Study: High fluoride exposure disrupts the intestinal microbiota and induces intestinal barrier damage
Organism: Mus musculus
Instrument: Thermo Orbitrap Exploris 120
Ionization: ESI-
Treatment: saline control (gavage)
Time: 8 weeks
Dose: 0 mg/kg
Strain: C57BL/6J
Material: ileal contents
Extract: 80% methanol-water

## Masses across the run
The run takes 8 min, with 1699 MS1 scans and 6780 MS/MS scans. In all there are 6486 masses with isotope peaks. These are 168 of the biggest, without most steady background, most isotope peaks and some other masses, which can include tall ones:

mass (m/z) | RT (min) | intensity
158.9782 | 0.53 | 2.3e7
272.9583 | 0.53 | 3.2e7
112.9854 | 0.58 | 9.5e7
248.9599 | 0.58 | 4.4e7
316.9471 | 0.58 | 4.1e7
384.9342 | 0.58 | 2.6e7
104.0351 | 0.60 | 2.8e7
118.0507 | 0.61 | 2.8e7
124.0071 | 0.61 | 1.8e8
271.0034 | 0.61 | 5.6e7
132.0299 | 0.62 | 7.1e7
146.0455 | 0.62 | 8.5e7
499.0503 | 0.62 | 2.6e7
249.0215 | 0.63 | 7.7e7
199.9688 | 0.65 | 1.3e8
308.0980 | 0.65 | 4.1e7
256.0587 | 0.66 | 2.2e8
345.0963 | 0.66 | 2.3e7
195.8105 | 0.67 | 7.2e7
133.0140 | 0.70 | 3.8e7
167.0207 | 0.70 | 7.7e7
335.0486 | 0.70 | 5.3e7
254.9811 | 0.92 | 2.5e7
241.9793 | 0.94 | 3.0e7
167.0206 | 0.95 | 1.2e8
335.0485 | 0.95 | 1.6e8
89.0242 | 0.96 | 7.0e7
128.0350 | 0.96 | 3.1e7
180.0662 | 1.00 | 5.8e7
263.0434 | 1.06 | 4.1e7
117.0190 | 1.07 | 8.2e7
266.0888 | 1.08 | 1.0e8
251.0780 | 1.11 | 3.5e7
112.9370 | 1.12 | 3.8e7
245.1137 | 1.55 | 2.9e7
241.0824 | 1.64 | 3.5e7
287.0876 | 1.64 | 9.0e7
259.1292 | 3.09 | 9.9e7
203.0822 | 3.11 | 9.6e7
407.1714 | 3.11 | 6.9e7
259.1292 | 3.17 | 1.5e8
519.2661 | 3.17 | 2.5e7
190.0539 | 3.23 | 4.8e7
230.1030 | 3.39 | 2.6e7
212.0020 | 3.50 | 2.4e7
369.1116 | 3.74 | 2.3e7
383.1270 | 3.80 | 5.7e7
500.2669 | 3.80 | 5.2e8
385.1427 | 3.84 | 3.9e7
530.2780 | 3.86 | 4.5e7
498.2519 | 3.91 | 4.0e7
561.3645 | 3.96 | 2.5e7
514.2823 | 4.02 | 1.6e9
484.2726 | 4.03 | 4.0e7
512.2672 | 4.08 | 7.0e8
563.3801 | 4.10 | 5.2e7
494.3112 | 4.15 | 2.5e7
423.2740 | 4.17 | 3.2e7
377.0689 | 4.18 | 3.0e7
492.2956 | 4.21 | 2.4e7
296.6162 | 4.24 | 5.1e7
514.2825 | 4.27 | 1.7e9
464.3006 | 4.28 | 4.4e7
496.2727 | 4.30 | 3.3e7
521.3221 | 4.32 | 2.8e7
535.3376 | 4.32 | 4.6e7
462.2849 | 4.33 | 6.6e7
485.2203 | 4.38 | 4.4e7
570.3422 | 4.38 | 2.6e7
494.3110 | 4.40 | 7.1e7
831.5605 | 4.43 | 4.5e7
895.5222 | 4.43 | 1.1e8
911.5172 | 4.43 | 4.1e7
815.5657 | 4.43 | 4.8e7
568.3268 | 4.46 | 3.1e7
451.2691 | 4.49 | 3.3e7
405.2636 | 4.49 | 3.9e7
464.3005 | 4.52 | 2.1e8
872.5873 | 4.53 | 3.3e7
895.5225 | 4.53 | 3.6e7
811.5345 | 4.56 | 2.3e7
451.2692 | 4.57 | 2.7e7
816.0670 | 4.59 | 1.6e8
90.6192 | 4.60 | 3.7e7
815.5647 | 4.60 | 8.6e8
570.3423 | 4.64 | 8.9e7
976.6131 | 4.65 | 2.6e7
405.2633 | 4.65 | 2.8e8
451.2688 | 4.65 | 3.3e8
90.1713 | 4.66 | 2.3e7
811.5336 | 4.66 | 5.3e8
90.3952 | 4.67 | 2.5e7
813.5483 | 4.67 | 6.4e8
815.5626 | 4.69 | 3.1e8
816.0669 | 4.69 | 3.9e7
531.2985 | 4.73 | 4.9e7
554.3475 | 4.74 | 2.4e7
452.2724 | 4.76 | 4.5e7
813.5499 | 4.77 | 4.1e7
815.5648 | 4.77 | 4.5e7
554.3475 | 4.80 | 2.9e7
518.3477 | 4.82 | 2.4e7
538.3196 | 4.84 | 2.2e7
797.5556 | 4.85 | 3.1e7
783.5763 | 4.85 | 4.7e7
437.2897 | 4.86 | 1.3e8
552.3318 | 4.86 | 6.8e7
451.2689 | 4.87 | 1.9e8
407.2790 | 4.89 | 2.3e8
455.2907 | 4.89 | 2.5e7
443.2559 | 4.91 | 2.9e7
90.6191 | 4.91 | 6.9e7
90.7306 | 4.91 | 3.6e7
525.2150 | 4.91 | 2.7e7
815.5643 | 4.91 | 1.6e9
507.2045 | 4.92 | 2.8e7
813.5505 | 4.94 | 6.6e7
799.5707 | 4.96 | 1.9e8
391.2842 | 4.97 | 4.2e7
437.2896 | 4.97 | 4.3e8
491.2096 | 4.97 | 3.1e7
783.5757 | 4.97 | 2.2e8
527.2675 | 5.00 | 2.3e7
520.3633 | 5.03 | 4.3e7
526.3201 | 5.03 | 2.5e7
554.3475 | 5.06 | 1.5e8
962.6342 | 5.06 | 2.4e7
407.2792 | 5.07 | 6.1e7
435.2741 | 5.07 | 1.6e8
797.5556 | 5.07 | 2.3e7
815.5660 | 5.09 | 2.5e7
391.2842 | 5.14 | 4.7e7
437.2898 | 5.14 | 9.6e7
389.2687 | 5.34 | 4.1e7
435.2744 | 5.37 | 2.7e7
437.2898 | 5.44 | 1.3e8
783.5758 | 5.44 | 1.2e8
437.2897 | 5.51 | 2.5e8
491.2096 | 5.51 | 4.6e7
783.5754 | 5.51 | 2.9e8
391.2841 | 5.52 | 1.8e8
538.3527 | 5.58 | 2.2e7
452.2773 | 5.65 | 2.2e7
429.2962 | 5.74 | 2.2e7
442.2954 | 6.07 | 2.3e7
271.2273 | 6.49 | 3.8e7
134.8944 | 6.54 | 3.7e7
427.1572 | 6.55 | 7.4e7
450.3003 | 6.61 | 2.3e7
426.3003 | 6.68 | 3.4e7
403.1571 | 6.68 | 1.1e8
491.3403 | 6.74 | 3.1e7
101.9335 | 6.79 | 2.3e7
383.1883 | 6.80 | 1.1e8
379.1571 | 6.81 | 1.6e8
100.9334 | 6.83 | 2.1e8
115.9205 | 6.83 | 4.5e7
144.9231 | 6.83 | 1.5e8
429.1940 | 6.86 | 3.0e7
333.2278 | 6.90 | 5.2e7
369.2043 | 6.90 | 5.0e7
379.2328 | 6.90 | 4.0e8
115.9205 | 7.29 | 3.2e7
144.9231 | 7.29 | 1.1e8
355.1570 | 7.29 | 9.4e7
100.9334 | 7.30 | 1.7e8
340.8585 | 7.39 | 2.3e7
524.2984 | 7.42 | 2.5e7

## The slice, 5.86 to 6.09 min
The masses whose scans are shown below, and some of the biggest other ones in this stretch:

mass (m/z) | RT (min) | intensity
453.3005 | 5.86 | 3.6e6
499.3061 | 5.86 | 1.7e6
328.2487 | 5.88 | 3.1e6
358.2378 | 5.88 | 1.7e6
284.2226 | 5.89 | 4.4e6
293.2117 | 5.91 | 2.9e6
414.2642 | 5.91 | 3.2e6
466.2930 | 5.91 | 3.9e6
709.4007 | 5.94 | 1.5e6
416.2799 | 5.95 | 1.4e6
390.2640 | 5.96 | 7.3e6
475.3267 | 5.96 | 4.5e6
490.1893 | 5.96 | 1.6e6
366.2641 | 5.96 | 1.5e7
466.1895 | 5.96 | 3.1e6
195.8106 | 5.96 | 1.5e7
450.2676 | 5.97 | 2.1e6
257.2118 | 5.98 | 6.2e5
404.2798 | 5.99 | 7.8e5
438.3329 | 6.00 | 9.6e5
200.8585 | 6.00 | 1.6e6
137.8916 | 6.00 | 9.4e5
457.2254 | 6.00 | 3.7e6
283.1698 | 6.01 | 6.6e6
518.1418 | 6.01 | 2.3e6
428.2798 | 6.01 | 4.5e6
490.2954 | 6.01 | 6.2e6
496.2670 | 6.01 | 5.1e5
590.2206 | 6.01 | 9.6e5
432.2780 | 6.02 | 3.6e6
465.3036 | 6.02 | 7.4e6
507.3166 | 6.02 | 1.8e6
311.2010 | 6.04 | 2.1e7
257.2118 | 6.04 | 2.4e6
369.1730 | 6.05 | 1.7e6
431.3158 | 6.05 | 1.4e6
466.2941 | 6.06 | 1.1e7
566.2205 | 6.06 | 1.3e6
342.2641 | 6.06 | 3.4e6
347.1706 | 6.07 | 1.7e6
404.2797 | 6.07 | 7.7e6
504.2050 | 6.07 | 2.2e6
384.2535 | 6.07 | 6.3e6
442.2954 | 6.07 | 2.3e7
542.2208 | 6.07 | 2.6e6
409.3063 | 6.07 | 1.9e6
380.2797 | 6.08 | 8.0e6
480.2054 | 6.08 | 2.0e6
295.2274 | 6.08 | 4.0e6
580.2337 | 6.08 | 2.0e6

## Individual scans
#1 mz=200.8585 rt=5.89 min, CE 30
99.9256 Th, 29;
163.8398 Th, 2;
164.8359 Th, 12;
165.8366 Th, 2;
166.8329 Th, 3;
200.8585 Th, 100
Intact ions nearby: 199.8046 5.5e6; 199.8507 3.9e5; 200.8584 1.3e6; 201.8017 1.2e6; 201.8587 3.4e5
Reads as inorganic or metal-containing ion. Confidence 0.80.

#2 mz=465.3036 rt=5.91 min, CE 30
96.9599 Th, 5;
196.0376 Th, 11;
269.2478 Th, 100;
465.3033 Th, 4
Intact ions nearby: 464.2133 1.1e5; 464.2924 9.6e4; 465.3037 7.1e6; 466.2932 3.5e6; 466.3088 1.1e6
Assigned ions: 269.2478 C17H33O2-, 96.9599 HO4S-. [M-H]- of C27H46O4S; a weak lead is cholesterol sulfate, CC(C)CCCC(C)C1CCC2C3CC=C4CC(OS(=O)(=O)O)CCC4(C)C3CCC12C or something close to it. Confidence 0.66.

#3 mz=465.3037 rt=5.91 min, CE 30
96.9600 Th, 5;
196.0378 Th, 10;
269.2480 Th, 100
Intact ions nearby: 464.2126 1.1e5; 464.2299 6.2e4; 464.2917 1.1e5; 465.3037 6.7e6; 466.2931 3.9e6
[M-H]- of C27H46O4S; a weak lead is cholesterol sulfate, CC(C)CCCC(C)C1CCC2C3CC=C4CC(OS(=O)(=O)O)CCC4(C)C3CCC12C or something close to it. Confidence 0.66.

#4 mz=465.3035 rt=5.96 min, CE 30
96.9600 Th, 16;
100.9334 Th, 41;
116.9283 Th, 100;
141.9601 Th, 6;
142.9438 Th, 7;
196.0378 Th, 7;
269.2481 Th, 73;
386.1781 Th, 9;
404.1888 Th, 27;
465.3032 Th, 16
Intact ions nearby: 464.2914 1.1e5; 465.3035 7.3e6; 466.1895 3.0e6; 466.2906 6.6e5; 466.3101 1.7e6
Fragments: 269.2481 C17H33O2-, 96.9600 HO4S-. Composition C27H45O4S-; not identified further. Some main peaks are unassigned, so the spectrum may be mixed.

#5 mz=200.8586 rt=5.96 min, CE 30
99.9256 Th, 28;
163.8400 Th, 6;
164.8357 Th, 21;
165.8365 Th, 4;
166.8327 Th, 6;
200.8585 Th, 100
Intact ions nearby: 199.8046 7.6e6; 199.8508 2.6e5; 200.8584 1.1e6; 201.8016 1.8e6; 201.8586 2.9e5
Reads as inorganic or metal-containing ion. Confidence 0.80.

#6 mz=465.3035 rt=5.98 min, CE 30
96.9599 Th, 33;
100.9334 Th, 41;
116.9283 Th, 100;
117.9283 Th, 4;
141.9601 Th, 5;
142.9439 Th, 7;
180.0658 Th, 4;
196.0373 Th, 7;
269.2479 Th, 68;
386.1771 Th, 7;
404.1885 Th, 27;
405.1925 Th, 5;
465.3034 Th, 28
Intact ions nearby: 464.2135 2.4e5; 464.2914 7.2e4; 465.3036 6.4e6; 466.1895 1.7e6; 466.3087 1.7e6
Assigned ions: 269.2479 C17H33O2-, 96.9599 HO4S-. Composition C27H45O4S-; not identified further. Some main peaks are unassigned, so the spectrum may be mixed.

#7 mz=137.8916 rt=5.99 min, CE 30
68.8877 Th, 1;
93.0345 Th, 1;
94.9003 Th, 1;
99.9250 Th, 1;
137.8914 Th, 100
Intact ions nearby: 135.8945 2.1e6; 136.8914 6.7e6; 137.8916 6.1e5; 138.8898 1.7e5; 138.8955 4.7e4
Reads as inorganic or metal-containing ion. Confidence 0.80.

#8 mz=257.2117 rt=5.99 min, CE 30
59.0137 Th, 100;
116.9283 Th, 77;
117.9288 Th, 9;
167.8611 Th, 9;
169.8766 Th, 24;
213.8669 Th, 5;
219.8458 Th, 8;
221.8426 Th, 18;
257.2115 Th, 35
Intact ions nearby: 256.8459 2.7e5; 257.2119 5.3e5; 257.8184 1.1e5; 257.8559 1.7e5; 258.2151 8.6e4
Composition C15H29O3-; not identified further. The spectrum may be mixed.

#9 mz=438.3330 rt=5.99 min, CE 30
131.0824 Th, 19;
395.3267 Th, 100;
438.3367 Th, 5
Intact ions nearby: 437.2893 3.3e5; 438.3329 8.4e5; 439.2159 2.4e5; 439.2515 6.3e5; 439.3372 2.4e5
Fragment formulas: 395.3267 C23H43N2O3-, 131.0824 C5H11N2O2-. C24H44N3O4-; most likely C24H45N3O4 as [M-H]-. No structure assigned. Confidence 1.00.

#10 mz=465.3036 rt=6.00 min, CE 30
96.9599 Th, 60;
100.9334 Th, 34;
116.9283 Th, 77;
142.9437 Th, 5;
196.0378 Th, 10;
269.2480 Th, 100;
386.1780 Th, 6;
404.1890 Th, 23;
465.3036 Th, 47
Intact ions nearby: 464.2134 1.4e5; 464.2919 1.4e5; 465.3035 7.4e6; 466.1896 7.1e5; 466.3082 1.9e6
Assigned ions: 269.2480 C17H33O2-, 96.9599 HO4S-. Likely cholesterol sulfate, CC(C)CCCC(C)C1CCC2C3CC=C4CC(OS(=O)(=O)O)CCC4(C)C3CCC12C or a close isomer (C27H46O4S, [M-H]-). Confidence 0.72. Class: Steroids and steroid derivatives.
Possible structures for C27H46O4S [M-H]- (probability): cholesterol sulfate, CC(C)CCCC(C)C1CCC2C3CC=C4CC(OS(=O)(=O)O)CCC4(C)C3CCC12C, p=0.34; CC(CCC(C)(C)C)C1CCC2C3CC=C4CC(OS(=O)(=O)O)CCC4(C)C3CCC12C, p=0.04; something else, p=0.62

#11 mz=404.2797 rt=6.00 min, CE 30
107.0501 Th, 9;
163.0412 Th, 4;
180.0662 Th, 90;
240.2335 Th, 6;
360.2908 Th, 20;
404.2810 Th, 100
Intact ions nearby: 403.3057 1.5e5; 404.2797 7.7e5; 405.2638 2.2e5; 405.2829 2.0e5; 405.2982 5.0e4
Precursor loses CO2 to 360.2908. Tentatively the lipid FA 20:4 amide of threonine (C24H39NO4, [M-H]-). A better scan would help confirm this. Confidence 0.67.

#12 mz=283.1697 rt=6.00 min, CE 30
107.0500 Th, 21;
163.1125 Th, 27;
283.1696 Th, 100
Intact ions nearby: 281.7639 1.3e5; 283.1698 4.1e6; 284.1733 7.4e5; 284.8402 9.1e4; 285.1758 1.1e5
Assigned ions: 163.1125 C11H15O-, 107.0500 C7H7O-. C19H23O2-; most likely C19H24O2 as [M-H]-. No structure assigned. Confidence 0.99. Class: Benzene and substituted derivatives.
Possible structures for C19H24O2 [M-H]- (probability): Cc1ccc(O)c(Cc2cc(C)cc(C(C)(C)C)c2O)c1, p=0.47; something else, p=0.53

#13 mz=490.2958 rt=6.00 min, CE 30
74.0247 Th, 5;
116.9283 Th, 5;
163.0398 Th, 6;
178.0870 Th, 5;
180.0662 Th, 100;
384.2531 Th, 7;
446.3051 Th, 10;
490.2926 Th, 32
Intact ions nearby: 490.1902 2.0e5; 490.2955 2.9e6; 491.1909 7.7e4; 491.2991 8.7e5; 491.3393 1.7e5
Assigned ions: 446.3051 C30H40NO2-, 384.2531 C24H34NO3-, 180.0662 C9H10NO3-. C31H40NO4-; most likely C31H41NO4 as [M-H]-. No structure assigned. Confidence 0.99. Class: Carboxylic acids and derivatives.

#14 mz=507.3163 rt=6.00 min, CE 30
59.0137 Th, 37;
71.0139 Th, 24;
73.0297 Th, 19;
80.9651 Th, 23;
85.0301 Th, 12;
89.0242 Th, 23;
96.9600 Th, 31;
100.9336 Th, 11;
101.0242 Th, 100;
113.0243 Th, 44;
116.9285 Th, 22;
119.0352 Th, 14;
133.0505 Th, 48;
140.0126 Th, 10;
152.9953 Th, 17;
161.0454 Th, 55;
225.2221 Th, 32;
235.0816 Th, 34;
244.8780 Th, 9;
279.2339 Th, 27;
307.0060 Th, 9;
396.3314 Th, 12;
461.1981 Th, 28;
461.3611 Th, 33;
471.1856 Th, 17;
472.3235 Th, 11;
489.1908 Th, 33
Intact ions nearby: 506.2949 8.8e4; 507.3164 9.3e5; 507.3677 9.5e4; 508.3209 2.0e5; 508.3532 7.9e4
No annotation.

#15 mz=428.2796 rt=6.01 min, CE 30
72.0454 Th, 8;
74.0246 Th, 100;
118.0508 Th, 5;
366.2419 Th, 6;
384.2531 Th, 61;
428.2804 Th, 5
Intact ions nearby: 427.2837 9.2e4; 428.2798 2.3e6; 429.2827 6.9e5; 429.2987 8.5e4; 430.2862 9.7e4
Fragment formulas: 384.2531 C24H34NO3-, 74.0246 C2H4NO2-. C26H38NO4-; most likely C26H39NO4 as [M-H]-. No structure assigned. Confidence 0.99. Class: Carboxylic acids and derivatives.

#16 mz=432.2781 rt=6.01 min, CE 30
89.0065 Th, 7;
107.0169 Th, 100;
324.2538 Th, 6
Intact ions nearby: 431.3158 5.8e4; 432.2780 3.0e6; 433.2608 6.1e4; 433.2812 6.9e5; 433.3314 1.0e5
Fragment formulas: 324.2538 C19H34NO3-, 107.0169 C3H7O2S-, 89.0065 C3H5OS-. C22H42NO5S-; most likely C22H43NO5S as [M-H]-. No structure assigned. Confidence 0.97.
Possible structures for C22H43NO5S [M-H]- (probability): CCCCCCCCCCCCCCCC(=O)NC(CSCC(O)CO)C(=O)O, p=0.49; CCCCCCCCCCCCCCCC(=O)NC(CSC(CO)CO)C(=O)O, p=0.06; something else, p=0.45

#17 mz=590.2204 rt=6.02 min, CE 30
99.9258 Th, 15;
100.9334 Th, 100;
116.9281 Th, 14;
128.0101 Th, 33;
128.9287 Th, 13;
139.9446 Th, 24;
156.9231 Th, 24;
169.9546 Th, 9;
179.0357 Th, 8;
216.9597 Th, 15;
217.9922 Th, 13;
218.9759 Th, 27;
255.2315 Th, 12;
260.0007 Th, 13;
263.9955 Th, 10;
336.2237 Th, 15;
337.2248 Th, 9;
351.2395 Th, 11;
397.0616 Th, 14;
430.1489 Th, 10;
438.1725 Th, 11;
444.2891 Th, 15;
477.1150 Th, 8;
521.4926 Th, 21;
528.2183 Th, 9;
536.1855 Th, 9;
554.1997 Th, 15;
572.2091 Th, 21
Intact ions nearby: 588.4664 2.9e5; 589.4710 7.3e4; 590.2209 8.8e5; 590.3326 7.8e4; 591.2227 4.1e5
Precursor loses H2O to 572.2091, 2 H2O to 554.1997.

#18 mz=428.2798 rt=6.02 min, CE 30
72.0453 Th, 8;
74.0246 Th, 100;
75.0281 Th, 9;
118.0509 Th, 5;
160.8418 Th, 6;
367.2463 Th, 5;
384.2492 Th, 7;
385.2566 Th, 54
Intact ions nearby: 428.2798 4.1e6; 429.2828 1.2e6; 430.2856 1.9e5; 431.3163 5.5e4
C26H38NO4-; most likely C26H39NO4 as [M-H]-. No structure assigned. A better scan would help confirm this. Confidence 0.92.

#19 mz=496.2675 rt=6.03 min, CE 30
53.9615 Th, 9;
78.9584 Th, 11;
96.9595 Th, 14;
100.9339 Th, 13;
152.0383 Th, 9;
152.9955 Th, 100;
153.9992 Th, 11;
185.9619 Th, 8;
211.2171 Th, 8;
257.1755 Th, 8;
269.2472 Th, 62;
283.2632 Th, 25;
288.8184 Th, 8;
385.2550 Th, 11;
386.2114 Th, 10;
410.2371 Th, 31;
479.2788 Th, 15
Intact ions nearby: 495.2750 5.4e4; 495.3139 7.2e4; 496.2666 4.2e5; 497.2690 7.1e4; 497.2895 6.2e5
Appears at about the same time as scan 15, and together they fit one molecule, C26H39NO4, as [M-H]- there and [M-H+HCOONa]- here. Without that clue: Assigned ions: 283.2632 C18H35O2-, 269.2472 C17H33O2-, 152.9955 C3H6O5P-. Likely the lipid LPS 16:0 (C22H44NO9P, [M-H]-). Confidence 0.76.

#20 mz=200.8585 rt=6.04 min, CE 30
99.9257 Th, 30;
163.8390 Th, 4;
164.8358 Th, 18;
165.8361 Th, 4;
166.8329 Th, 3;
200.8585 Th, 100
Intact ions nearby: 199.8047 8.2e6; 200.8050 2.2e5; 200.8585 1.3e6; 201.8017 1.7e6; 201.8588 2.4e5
Reads as inorganic or metal-containing ion. Confidence 0.80.

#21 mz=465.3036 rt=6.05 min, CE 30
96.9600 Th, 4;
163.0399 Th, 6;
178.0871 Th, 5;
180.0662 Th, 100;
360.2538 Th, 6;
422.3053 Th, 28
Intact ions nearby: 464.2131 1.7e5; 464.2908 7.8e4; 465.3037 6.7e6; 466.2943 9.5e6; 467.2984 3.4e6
Composition C27H45O4S-; not identified further. A better scan would help confirm this. Some main peaks are unassigned, so the spectrum may be mixed.

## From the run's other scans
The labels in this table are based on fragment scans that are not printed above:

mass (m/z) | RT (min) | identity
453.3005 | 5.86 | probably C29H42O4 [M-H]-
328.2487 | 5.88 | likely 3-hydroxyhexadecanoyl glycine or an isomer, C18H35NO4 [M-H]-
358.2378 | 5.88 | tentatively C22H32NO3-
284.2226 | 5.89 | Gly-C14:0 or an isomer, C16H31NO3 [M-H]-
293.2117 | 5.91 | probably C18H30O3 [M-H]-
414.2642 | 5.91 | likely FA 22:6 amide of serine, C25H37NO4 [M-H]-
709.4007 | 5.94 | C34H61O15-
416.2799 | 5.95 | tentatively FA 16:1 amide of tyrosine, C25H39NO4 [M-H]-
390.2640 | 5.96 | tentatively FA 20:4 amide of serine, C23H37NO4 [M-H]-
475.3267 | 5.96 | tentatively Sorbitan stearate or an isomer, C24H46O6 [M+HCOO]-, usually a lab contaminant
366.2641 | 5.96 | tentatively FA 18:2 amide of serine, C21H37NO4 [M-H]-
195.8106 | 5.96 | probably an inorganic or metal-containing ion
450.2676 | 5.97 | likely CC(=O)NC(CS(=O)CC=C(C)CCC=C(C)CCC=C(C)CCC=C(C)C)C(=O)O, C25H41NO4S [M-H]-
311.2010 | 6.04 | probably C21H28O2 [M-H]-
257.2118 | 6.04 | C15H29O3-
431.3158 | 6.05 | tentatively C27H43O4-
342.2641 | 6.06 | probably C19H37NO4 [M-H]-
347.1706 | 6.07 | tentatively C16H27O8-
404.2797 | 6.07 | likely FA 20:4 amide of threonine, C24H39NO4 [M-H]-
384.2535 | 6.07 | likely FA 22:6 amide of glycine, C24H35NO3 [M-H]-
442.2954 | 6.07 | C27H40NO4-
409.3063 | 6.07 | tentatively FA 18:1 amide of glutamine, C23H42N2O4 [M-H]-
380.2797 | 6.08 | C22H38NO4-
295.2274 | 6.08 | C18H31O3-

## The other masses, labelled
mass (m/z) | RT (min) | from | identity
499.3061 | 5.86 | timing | probably [M+HCOO]- of the molecule that gives 453.3005 (C29H42O4)
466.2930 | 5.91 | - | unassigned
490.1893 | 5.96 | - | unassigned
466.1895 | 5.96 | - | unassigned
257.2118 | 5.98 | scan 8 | probably C15H29O3- (the spectrum may be mixed)
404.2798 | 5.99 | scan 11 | tentatively FA 20:4 amide of threonine, C24H39NO4 [M-H]-
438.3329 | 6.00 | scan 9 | probably C24H45N3O4 [M-H]-
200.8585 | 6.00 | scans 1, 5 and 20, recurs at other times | probably an inorganic or metal-containing ion (perhaps background, or a peak's tail)
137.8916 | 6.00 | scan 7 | probably an inorganic or metal-containing ion
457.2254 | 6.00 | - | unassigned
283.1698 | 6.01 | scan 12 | probably C19H24O2 [M-H]-
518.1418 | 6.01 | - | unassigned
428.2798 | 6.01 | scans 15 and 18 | probably C26H39NO4 [M-H]-
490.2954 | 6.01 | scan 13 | probably C31H41NO4 [M-H]-
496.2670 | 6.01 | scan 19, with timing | likely LPS 16:0, C22H44NO9P [M-H]-, though it may just be [M-H+HCOONa]- of the molecule that gives 428.2798 (C26H39NO4)
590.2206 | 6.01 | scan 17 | unassigned
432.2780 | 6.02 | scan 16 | probably C22H43NO5S [M-H]-
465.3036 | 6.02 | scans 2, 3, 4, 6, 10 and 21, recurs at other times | likely cholesterol sulfate or an isomer, C27H46O4S [M-H]- (perhaps background, or a peak's tail)
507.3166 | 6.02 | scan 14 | unassigned
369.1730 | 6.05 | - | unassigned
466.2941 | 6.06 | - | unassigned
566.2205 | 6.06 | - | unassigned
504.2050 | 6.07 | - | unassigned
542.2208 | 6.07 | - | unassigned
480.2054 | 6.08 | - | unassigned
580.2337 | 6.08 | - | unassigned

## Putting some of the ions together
- At 5.86 min, 2 masses probably come from one molecule, C29H42O4: 453.3005 [M-H]- and 499.3061 [M+HCOO]-.